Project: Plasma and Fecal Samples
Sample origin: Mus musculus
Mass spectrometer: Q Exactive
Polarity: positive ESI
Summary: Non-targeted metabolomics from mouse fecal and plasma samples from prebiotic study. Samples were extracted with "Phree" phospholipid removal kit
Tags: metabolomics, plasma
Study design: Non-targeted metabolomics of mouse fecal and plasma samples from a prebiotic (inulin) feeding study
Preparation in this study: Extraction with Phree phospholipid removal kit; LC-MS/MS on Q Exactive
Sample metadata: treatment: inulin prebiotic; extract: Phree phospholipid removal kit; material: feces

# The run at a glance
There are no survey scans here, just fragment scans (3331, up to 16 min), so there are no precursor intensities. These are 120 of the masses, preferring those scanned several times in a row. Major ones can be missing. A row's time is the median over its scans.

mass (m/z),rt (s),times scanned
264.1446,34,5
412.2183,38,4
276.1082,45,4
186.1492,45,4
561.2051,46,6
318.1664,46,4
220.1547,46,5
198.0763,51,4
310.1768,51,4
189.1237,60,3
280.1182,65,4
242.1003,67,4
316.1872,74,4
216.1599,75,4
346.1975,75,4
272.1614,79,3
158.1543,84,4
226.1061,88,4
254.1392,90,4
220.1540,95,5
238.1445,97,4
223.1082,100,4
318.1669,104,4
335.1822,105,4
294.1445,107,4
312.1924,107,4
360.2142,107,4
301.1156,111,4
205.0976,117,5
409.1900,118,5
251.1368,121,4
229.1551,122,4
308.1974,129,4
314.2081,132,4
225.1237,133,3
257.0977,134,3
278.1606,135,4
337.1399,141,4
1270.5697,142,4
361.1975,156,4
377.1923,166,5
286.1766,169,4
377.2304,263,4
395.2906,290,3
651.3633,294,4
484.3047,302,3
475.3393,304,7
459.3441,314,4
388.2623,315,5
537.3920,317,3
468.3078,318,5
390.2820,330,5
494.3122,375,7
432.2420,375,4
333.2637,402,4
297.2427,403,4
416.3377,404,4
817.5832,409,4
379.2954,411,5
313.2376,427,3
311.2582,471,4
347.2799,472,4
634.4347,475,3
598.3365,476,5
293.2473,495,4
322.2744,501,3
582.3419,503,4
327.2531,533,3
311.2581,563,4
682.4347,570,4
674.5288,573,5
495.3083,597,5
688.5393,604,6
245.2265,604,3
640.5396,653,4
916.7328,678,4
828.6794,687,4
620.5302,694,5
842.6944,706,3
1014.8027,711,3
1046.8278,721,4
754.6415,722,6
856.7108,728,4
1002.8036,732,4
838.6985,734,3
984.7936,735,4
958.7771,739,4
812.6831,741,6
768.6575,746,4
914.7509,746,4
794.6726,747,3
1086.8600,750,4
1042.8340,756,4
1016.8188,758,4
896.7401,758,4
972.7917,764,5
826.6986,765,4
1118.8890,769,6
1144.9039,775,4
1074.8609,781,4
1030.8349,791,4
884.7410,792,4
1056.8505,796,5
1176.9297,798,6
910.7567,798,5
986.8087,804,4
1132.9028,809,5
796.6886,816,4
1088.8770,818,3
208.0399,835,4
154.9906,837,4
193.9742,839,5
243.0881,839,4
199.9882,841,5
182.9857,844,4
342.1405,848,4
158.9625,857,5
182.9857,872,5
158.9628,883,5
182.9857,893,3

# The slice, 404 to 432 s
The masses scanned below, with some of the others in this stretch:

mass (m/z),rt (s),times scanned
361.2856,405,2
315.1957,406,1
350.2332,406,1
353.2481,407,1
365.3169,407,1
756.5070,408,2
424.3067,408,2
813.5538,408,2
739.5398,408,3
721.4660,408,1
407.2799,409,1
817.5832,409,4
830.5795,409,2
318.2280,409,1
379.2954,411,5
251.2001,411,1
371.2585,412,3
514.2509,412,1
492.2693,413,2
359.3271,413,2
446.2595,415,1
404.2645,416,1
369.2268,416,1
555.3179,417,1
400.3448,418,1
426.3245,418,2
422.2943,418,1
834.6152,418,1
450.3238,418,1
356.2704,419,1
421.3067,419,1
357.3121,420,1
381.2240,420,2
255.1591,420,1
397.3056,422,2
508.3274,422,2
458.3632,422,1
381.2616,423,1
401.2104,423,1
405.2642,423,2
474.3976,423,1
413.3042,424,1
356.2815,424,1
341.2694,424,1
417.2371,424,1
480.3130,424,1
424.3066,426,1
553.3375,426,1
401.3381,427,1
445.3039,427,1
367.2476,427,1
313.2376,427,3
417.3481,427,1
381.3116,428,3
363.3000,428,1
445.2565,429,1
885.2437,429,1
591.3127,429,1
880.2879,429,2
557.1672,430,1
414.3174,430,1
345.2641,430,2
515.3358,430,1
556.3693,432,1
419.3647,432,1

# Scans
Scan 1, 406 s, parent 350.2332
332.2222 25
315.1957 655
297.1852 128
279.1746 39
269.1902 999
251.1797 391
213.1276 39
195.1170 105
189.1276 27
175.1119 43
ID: Tentatively CC(C)(O)c1ccc2c(c1)C(O)CC1C(C)(C(=O)O)CCCC21C or a related isomer (C20H28O4, [M+NH4]+).
Candidates for C20H28O4 [M+NH4]+, with the chance of each: CC(C)(O)c1ccc2c(c1)C(O)CC1C(C)(C(=O)O)CCCC21C, p=0.27; CC(CO)c1ccc2c(c1)C(O)CC1C(C)(C(=O)O)CCCC21C, p=0.12; 1beta,7beta-Dihydroxydehydroabietic acid, CC(C)c1ccc2c(c1)C(O)CC1C(C)(C(=O)O)CCC(O)C21C, p=0.05; CC(C)(O)c1ccc2c(c1)CCC1C(C)(C(=O)O)CCC(O)C21C, p=0.03; CC(O)(CO)c1ccc2c(c1)CCC1C(C)(C(=O)O)CCCC21C, p=0.03; something else, p=0.50
Peaks: 175.1119 C12H15O+; 251.1797 C19H23+; 269.1902 C19H25O+; 297.1852 C20H25O2+; 315.1957 C20H27O3+

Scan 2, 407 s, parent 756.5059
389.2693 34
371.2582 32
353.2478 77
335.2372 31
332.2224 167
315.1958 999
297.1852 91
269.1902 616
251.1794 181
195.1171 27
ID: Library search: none. Formula candidates: C44H70NO9+, score 0.43.

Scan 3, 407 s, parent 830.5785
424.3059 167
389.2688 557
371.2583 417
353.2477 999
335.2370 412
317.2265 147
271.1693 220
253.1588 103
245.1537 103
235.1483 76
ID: Likely 3-Dehydrocholic acid, CC(CCC(=O)O)C1CCC2C3C(O)CC4CC(=O)CCC4(C)C3CC(O)C12C or a close isomer (C24H38O5, [2M+NH4]+). Likely class: Steroids and steroid derivatives. This ion alone may not settle the call.
Peaks: 235.1483 C18H19+; 245.1537 C16H21O2+; 253.1588 C18H21O+; 271.1693 C18H23O2+; 317.2265 C24H29+; 335.2370 C24H31O+; 353.2477 C24H33O2+; 371.2583 C24H35O3+; 389.2688 C24H37O4+; 424.3059 C24H42NO5+

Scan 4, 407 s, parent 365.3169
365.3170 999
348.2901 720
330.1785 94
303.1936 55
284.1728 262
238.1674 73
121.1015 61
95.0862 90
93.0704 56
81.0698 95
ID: Tentatively the lipid FA 18:3;O amide of putrescine (C22H40N2O2, [M+H]+).
Peaks: 81.0698 C6H9+; 93.0704 C7H9+; 95.0862 C7H11+; 121.1015 C9H13+; 238.1674 C13H22N2O2+•; 348.2901 C22H38NO2+; 365.3170 C22H41N2O2+ (precursor)

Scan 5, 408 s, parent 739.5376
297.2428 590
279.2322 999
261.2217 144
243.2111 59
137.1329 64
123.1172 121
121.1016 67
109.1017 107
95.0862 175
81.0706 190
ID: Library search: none. Formula candidates: C42H75O10+, score 0.56; C41H76N2O7P+, score 0.19. If right, neutral C42H74O10, [M+H]+. If C42H75O10+: fragments: 297.2428 C18H33O3+, 279.2322 C18H31O2+, 261.2217 C18H29O+, 243.2111 C18H27+, 137.1329 C10H17+, 123.1172 C9H15+, 121.1016 C9H13+, 109.1017 C8H13+, 95.0862 C7H11+, 81.0706 C6H9+.

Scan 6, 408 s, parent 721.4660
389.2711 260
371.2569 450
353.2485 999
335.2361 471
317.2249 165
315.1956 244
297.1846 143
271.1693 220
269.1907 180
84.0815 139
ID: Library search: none. No formula scored well. Fragments with one fitting formula: 84.0815 C5H10N+.

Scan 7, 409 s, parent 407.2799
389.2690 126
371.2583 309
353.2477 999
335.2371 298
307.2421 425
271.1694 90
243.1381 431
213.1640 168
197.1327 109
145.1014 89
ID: Elutes with scan 3, and the two masses fit one molecule, C24H38O5, as [2M+NH4]+ there and [M+H]+ here. From this scan alone: Neutral formula C24H38O5 ([M+H]+); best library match 3-alpha-7-beta-12-keto, SMILES C12CCC(C(C)CCC(=O)O)C1(C)C(=O)CC1C2C(O)CC2CC(O)CCC21C.
Peaks: 145.1014 C11H13+; 197.1327 C15H17+; 213.1640 C16H21+; 307.2421 C23H31+; 335.2371 C24H31O+; 353.2477 C24H33O2+; 371.2583 C24H35O3+; 389.2690 C24H37O4+

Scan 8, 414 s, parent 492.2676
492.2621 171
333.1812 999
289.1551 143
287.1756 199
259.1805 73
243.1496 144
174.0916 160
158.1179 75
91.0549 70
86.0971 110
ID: Tentative composition C25H38N3O7+.
Peaks: 86.0971 C5H12N+; 91.0549 C7H7+; 158.1179 C8H16NO2+; 174.0916 C11H12NO+; 243.1496 C15H19N2O+; 259.1805 C16H23N2O+; 287.1756 C17H23N2O2+; 289.1551 C16H21N2O3+; 333.1812 C18H25N2O4+

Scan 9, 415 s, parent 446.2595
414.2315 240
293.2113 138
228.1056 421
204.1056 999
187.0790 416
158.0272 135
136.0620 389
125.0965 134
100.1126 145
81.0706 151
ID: Tentative composition C22H40NO6S+. This scan alone may not settle the call.
Peaks: 81.0706 C6H9+; 100.1126 C6H14N+; 125.0965 C8H13O+; 158.0272 C6H8NO2S+; 187.0790 C9H15O2S+; 204.1056 C9H18NO2S+; 228.1056 C11H18NO2S+; 293.2113 C18H29O3+; 414.2315 C21H36NO5S+

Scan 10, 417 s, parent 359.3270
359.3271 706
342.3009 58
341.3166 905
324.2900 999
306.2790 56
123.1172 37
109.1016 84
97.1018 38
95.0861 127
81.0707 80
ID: C20H43N2O3+; most likely C20H42N2O3 as [M+H]+. No structure assigned.
Candidates for C20H42N2O3 [M+H]+, with the chance of each: NCCCCNC(=O)CCCCCCCCC(O)CCCCCCO (in silico), p=0.08; NCCCCNC(=O)CCCCCCCC(O)CCCCCCCO (in silico), p=0.07; something else, p=0.85
Peaks: 81.0707 C6H9+; 95.0861 C7H11+; 109.1016 C8H13+; 306.2790 C20H36NO+; 324.2900 C20H38NO2+; 341.3166 C20H41N2O2+; 342.3009 C20H40NO3+; 359.3271 C20H43N2O3+ (precursor)

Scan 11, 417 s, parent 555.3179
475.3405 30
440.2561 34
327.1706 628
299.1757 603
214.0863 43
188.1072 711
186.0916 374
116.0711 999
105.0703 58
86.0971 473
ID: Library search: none. Formula candidates: C30H43N4O6+, score 0.09. Fragments with one fitting formula: 116.0711 C5H10NO2+, 105.0703 C8H9+, 86.0971 C5H12N+. Commonly read as 86.0971 (leucine or isoleucine immonium), though other structures fit.

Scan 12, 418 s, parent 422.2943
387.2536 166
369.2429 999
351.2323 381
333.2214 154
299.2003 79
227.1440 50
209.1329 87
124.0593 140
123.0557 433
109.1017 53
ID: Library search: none. No formula scored well. Fragments with one fitting formula: 123.0557 C6H7N2O+, 109.1017 C8H13+.

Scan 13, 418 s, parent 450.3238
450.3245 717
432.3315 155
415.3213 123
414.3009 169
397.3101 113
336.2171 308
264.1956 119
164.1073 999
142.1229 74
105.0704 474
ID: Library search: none. Formula candidates: C26H44NO5+, score 0.35. Fragments with one fitting formula: 105.0704 C8H9+.

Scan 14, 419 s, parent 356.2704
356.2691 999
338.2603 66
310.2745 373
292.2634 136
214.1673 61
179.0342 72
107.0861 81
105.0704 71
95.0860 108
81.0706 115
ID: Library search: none. No formula scored well. Neutral losses: H2O to 338.2603. Fragments with one fitting formula: 107.0861 C8H11+, 105.0704 C8H9+, 95.0860 C7H11+, 81.0706 C6H9+.

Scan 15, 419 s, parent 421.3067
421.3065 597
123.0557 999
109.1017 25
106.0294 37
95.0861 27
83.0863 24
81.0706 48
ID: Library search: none. Formula candidates: C24H41N2O4+, score 0.78. If right, neutral C24H40N2O4, [M+H]+. If C24H41N2O4+: assigned product ions: 123.0557 C6H7N2O+, 81.0706 C6H9+.

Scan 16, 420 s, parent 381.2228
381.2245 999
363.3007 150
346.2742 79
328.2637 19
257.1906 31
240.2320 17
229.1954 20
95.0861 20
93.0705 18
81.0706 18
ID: Tentative composition C19H34NaO6+. This scan alone may not settle the call.

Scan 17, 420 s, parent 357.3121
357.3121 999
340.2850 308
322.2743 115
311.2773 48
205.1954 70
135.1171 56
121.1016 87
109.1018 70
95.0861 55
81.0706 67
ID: C20H41N2O3+; most likely C20H40N2O3 as [M+H]+. No structure assigned.
Peaks: 81.0706 C6H9+; 95.0861 C7H11+; 109.1018 C8H13+; 121.1016 C9H13+; 135.1171 C10H15+; 322.2743 C20H36NO2+; 340.2850 C20H38NO3+; 357.3121 C20H41N2O3+ (precursor)

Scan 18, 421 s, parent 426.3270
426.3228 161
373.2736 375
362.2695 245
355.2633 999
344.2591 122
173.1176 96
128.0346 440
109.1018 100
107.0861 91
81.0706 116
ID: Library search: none. No formula scored well. Fragments with one fitting formula: 128.0346 C5H6NO3+, 109.1018 C8H13+, 107.0861 C8H11+, 81.0706 C6H9+.

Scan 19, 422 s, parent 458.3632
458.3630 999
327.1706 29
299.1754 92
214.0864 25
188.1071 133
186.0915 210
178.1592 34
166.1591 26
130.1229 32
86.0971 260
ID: Formula only (level 4): ion C29H48NO3+; adduct uncertain.
Peaks: 86.0971 C5H12N+; 130.1229 C7H16NO+; 166.1591 C11H20N+; 178.1592 C12H20N+; 186.0915 C12H12NO+; 188.1071 C12H14NO+; 214.0864 C13H12NO2+; 458.3630 C29H48NO3+ (precursor)

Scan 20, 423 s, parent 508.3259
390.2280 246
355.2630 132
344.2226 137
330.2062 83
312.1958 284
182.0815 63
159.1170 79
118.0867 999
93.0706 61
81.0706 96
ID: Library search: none. No formula scored well. Fragments with one fitting formula: 159.1170 C12H15+, 118.0867 C5H12NO2+, 93.0706 C7H9+, 81.0706 C6H9+.

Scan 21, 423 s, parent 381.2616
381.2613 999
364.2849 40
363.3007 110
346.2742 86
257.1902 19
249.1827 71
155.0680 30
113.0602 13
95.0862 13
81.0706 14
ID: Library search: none. No formula scored well. Fragments with one fitting formula: 113.0602 C6H9O2+, 95.0862 C7H11+, 81.0706 C6H9+.

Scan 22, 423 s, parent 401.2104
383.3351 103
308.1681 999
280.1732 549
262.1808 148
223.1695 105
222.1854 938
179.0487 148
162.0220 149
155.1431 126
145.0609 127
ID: C19H33N2O5S+; most likely C19H32N2O5S as [M+H]+. No structure assigned.
Peaks: 145.0609 C5H9N2O3+; 155.1431 C10H19O+; 162.0220 C5H8NO3S+; 222.1854 C14H24NO+; 223.1695 C14H23O2+; 262.1808 C16H24NO2+; 280.1732 C16H26NOS+; 308.1681 C17H26NO2S+

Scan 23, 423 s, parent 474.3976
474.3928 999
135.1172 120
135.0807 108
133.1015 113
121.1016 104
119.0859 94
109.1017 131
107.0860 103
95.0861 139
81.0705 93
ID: Composition C30H52NO3+; not identified further.
Peaks: 81.0705 C6H9+; 95.0861 C7H11+; 107.0860 C8H11+; 109.1017 C8H13+; 119.0859 C9H11+; 121.1016 C9H13+; 133.1015 C10H13+; 135.0807 C9H11O+; 135.1172 C10H15+; 474.3928 C30H52NO3+ (precursor)

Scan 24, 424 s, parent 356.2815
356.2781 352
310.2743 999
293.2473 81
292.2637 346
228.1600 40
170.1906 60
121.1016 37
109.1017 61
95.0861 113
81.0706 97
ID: C20H38NO4+; most likely C20H37NO4 as [M+H]+. No structure assigned.
Candidates for C20H37NO4 [M+H]+, with the chance of each: NC(CCCCCCCCC=CCCCCCCCC(=O)O)C(=O)O (in silico), p=0.15; 18-(carboxymethylamino)octadec-9-enoic acid, O=C(O)CCCCCCCC=CCCCCCCCCNCC(=O)O, p=0.11; something else, p=0.74
Peaks: 81.0706 C6H9+; 95.0861 C7H11+; 109.1017 C8H13+; 170.1906 C11H24N+; 228.1600 C12H22NO3+; 292.2637 C19H34NO+; 293.2473 C19H33O2+; 310.2743 C19H36NO2+; 356.2781 C20H38NO4+ (precursor)

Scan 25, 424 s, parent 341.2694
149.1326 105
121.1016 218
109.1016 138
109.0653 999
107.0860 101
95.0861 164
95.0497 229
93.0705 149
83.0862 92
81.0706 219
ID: Composition C20H37O4+; not identified further.
Peaks: 81.0706 C6H9+; 83.0862 C6H11+; 93.0705 C7H9+; 95.0497 C6H7O+; 95.0861 C7H11+; 107.0860 C8H11+; 109.0653 C7H9O+; 109.1016 C8H13+; 121.1016 C9H13+; 149.1326 C11H17+

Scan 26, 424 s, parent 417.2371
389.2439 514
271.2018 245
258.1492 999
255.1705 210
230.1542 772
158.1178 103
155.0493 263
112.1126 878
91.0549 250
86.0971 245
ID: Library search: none. No formula scored well. Neutral losses: CO to 389.2439. Fragments with one fitting formula: 112.1126 C7H14N+, 91.0549 C7H7+, 86.0971 C5H12N+. Commonly read as 91.0549 (benzyl or tropylium), 86.0971 (leucine or isoleucine immonium), though other structures fit.

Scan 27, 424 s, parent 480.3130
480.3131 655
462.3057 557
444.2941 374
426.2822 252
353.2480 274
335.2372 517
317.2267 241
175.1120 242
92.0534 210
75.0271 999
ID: C27H46NO4S+; most likely C27H45NO4S as [M+H]+. No structure assigned. Likely class: Steroids and steroid derivatives.
Candidates for C27H45NO4S [M+H]+, with the chance of each: CSCCNC(=O)CCC(C)C1CCC2C3C(O)CC4CC(O)CCC4(C)C3CC(=O)C12C (in silico), p=0.14; something else, p=0.86
Peaks: 75.0271 C3H7S+; 92.0534 C3H10NS+; 175.1120 C12H15O+; 317.2267 C24H29+; 335.2372 C24H31O+; 353.2480 C24H33O2+; 426.2822 C27H40NOS+; 444.2941 C27H42NO2S+; 462.3057 C27H44NO3S+; 480.3131 C27H46NO4S+ (precursor)

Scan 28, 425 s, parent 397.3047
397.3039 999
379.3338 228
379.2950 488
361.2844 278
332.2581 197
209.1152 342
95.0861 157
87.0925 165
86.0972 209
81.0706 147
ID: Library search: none. No formula scored well. Neutral losses: H2O to 379.2950, 2 H2O to 361.2844. Fragments with one fitting formula: 95.0861 C7H11+, 87.0925 C4H11N2+, 86.0972 C5H12N+, 81.0706 C6H9+. Commonly read as 86.0972 (leucine or isoleucine immonium), though other structures fit.

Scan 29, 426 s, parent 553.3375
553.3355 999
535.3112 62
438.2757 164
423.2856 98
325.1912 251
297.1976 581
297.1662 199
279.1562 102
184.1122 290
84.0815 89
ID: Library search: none. No formula scored well. Fragments with one fitting formula: 84.0815 C5H10N+. Commonly read as 84.0815 (lysine or pipecolate immonium), though other structures fit.

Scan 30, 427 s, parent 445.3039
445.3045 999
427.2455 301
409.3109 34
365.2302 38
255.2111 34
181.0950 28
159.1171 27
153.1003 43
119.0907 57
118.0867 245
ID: Composition C24H42N2NaO4+; not identified further. This ion alone may not settle the call.

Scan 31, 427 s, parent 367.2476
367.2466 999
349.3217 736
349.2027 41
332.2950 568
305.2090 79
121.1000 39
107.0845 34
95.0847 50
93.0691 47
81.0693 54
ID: Composition C21H35O5+; not identified further. This scan alone may not settle the call. Much of the strong signal is not assigned to this ion.

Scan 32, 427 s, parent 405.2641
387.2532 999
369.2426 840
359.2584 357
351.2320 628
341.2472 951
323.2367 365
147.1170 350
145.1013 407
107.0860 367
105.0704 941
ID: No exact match. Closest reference: 12-Ketolithocholic acid, CC(CCC(=O)O)C1CCC2C3CCC4CC(O)CCC4(C)C3CC(=O)C12C ([M+H]+ 391.2843), shifted by +13.9793 (+O -H2). Ion C24H37O5+, neutral C24H36O5. Treat the relationship as a lead only.
Peaks: 105.0704 C8H9+; 107.0860 C8H11+; 145.1013 C11H13+; 147.1170 C11H15+; 323.2367 C23H31O+; 341.2472 C23H33O2+; 351.2320 C24H31O2+; 369.2426 C24H33O3+; 387.2532 C24H35O4+

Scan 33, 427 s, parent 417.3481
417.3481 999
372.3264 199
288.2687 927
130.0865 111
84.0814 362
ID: Formula only (level 4): C26H44N2O2, [M+H]+.
Peaks: 84.0814 C5H10N+; 130.0865 C6H12NO2+; 288.2687 C20H34N+; 372.3264 C25H42NO+; 417.3481 C26H45N2O2+ (precursor)

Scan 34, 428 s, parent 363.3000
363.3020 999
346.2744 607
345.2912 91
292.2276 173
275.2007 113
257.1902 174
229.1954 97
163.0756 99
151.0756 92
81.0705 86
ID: Composition C22H39N2O2+; not identified further.
Peaks: 81.0705 C6H9+; 151.0756 C9H11O2+; 163.0756 C10H11O2+; 229.1954 C17H25+; 275.2007 C18H27O2+; 292.2276 C18H30NO2+; 345.2912 C22H37N2O+; 346.2744 C22H36NO2+; 363.3020 C22H39N2O2+ (precursor)

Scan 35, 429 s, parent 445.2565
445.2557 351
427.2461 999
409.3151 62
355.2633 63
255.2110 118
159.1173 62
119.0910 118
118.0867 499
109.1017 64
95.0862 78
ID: C24H38NaO6+; most likely C24H38O6 as [M+Na]+. No structure assigned. This scan alone may not settle the call.
Peaks: 95.0862 C7H11+; 109.1017 C8H13+; 159.1173 C12H15+; 255.2110 C19H27+; 427.2461 C24H36NaO5+; 445.2557 C24H38NaO6+ (precursor)

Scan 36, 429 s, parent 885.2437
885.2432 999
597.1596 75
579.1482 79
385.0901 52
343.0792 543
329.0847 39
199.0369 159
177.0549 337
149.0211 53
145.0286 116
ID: Tentatively COc1cc(C=CC(=O)OCC2OC(COC(C)=O)(OC3OC(COC(C)=O)C(O)C(OC(C)=O)C3OC(C)=O)C(OC(=O)C=Cc3ccc(O)c(OC)c3)C2O)ccc1O or a related isomer (C40H46O21, [M+Na]+).
Peaks: 145.0286 C9H5O2+; 149.0211 C6H6NaO3+; 177.0549 C10H9O3+; 199.0369 C10H8NaO3+; 329.0847 C12H18NaO9+; 343.0792 C16H16NaO7+; 385.0901 C18H18NaO8+; 885.2432 C40H46NaO21+ (precursor)

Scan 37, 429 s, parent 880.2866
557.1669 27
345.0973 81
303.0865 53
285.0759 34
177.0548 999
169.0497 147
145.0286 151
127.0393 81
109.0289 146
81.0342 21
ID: Appears at about the same time as scan 36, and the two masses fit one molecule, C40H46O21, as [M+Na]+ there and [M+NH4]+ here. Tentatively COc1cc(C=CC(=O)OCC2OC(COC(C)=O)(OC3OC(COC(C)=O)C(O)C(OC(C)=O)C3OC(C)=O)C(OC(=O)C=Cc3ccc(O)c(OC)c3)C2O)ccc1O or a related isomer (C40H46O21, [M+NH4]+).
Peaks: 109.0289 C6H5O2+; 127.0393 C6H7O3+; 145.0286 C9H5O2+; 169.0497 C8H9O4+; 177.0548 C10H9O3+; 303.0865 C16H15O6+; 345.0973 C18H17O7+

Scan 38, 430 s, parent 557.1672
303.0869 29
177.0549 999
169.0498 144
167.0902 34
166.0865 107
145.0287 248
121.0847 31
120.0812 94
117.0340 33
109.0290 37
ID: Composition C28H29O12+; not identified further. Likely class: Cinnamic acids and derivatives.
Peaks: 145.0287 C9H5O2+; 169.0498 C8H9O4+; 177.0549 C10H9O3+

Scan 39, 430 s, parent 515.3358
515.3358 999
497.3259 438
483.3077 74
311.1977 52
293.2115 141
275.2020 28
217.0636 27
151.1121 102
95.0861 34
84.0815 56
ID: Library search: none. No formula scored well. Neutral losses: H2O to 497.3259. Fragments with one fitting formula: 151.1121 C10H15O+, 95.0861 C7H11+, 84.0815 C5H10N+.

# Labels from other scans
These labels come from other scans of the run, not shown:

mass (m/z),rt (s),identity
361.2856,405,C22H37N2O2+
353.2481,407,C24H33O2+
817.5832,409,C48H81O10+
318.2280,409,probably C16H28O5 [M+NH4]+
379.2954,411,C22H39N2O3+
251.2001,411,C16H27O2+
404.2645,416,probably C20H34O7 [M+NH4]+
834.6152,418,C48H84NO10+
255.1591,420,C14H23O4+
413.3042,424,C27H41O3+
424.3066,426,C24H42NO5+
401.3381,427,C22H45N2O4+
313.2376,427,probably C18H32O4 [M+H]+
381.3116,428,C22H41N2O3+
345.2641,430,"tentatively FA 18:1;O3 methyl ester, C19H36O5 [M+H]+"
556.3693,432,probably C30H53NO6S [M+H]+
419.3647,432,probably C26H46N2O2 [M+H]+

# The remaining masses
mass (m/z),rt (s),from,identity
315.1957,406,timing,probably [M+H-H2O]+ of the molecule that gives 350.2332 (C20H28O4)
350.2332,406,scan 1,"tentatively CC(C)(O)c1ccc2c(c1)C(O)CC1C(C)(C(=O)O)CCCC21C or an isomer, C20H28O4 [M+NH4]+"
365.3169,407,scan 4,"tentatively FA 18:3;O amide of putrescine, C22H40N2O2 [M+H]+"
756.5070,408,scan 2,unknown
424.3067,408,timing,probably [M+NH4]+ of the molecule that gives 407.2799 (putatively 3-alpha-7-beta-12-keto)
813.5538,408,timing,probably [2M+H]+ of the molecule that gives 407.2799 (putatively 3-alpha-7-beta-12-keto)
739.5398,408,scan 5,unknown
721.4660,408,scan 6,unknown
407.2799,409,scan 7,"putatively 3-alpha-7-beta-12-keto, C24H38O5 [M+H]+"
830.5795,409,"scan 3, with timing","likely 3-Dehydrocholic acid or an isomer, C24H38O5 [2M+NH4]+, though it may just be [2M+NH4]+ of the molecule that gives 407.2799 (putatively 3-alpha-7-beta-12-keto)"
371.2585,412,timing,probably [M+H-2H2O]+ of the molecule that gives 407.2799 (putatively 3-alpha-7-beta-12-keto)
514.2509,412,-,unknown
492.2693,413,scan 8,tentatively C25H38N3O7+
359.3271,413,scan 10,probably C20H42N2O3 [M+H]+
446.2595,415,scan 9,tentatively C22H40NO6S+
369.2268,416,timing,probably [M+H-H2O]+ of the molecule that gives 404.2645 (C20H34O7)
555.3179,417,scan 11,unknown
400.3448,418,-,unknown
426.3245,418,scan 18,unknown
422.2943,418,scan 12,unknown
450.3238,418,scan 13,unknown
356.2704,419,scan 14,unknown
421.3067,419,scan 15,unknown
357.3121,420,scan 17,probably C20H40N2O3 [M+H]+
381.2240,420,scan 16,tentatively C19H34NaO6+
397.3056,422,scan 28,unknown
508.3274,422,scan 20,unknown
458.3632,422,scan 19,C29H48NO3+
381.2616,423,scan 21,unknown
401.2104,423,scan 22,probably C19H32N2O5S [M+H]+
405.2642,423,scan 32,probably C24H36O5 [M+H]+
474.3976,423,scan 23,C30H52NO3+
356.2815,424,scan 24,probably C20H37NO4 [M+H]+
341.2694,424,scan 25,C20H37O4+
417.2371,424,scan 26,unknown
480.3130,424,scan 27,probably C27H45NO4S [M+H]+
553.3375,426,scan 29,unknown
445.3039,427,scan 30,probably C24H42N2NaO4+
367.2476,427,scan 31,probably C21H35O5+ (the spectrum may be mixed)
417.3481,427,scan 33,probably C26H44N2O2 [M+H]+
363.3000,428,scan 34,C22H39N2O2+
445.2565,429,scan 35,probably C24H38O6 [M+Na]+
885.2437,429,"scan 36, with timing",probably [M+Na]+ of the molecule that gives 880.2879 (C40H46O21)
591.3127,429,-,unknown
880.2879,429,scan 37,"tentatively COc1cc(C=CC(=O)OCC2OC(COC(C)=O)(OC3OC(COC(C)=O)C(O)C(OC(C)=O)C3OC(C)=O)C(OC(=O)C=Cc3ccc(O)c(OC)c3)C2O)ccc1O or an isomer, C40H46O21 [M+NH4]+"
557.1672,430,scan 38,C28H29O12+
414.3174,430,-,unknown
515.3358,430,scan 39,unknown

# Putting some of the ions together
- At 406 s, 2 masses probably come from one molecule, tentatively CC(C)(O)c1ccc2c(c1)C(O)CC1C(C)(C(=O)O)CCCC21C or an isomer (C20H28O4): 350.2332 [M+NH4]+ and 315.1957 [M+H-H2O]+.
- At 409 s, 4 masses probably come from one molecule, putatively 3-alpha-7-beta-12-keto (C24H38O5): 407.2799 [M+H]+, 424.3067 [M+NH4]+, 371.2585 [M+H-2H2O]+ and 813.5538 [2M+H]+.
- At 416 s, 2 masses probably come from one molecule, C20H34O7: 404.2645 [M+NH4]+ and 369.2268 [M+H-H2O]+.
- At 429 s, 2 masses probably come from one molecule, tentatively COc1cc(C=CC(=O)OCC2OC(COC(C)=O)(OC3OC(COC(C)=O)C(O)C(OC(C)=O)C3OC(C)=O)C(OC(=O)C=Cc3ccc(O)c(OC)c3)C2O)ccc1O or an isomer (C40H46O21): 880.2879 [M+NH4]+ and 885.2437 [M+Na]+.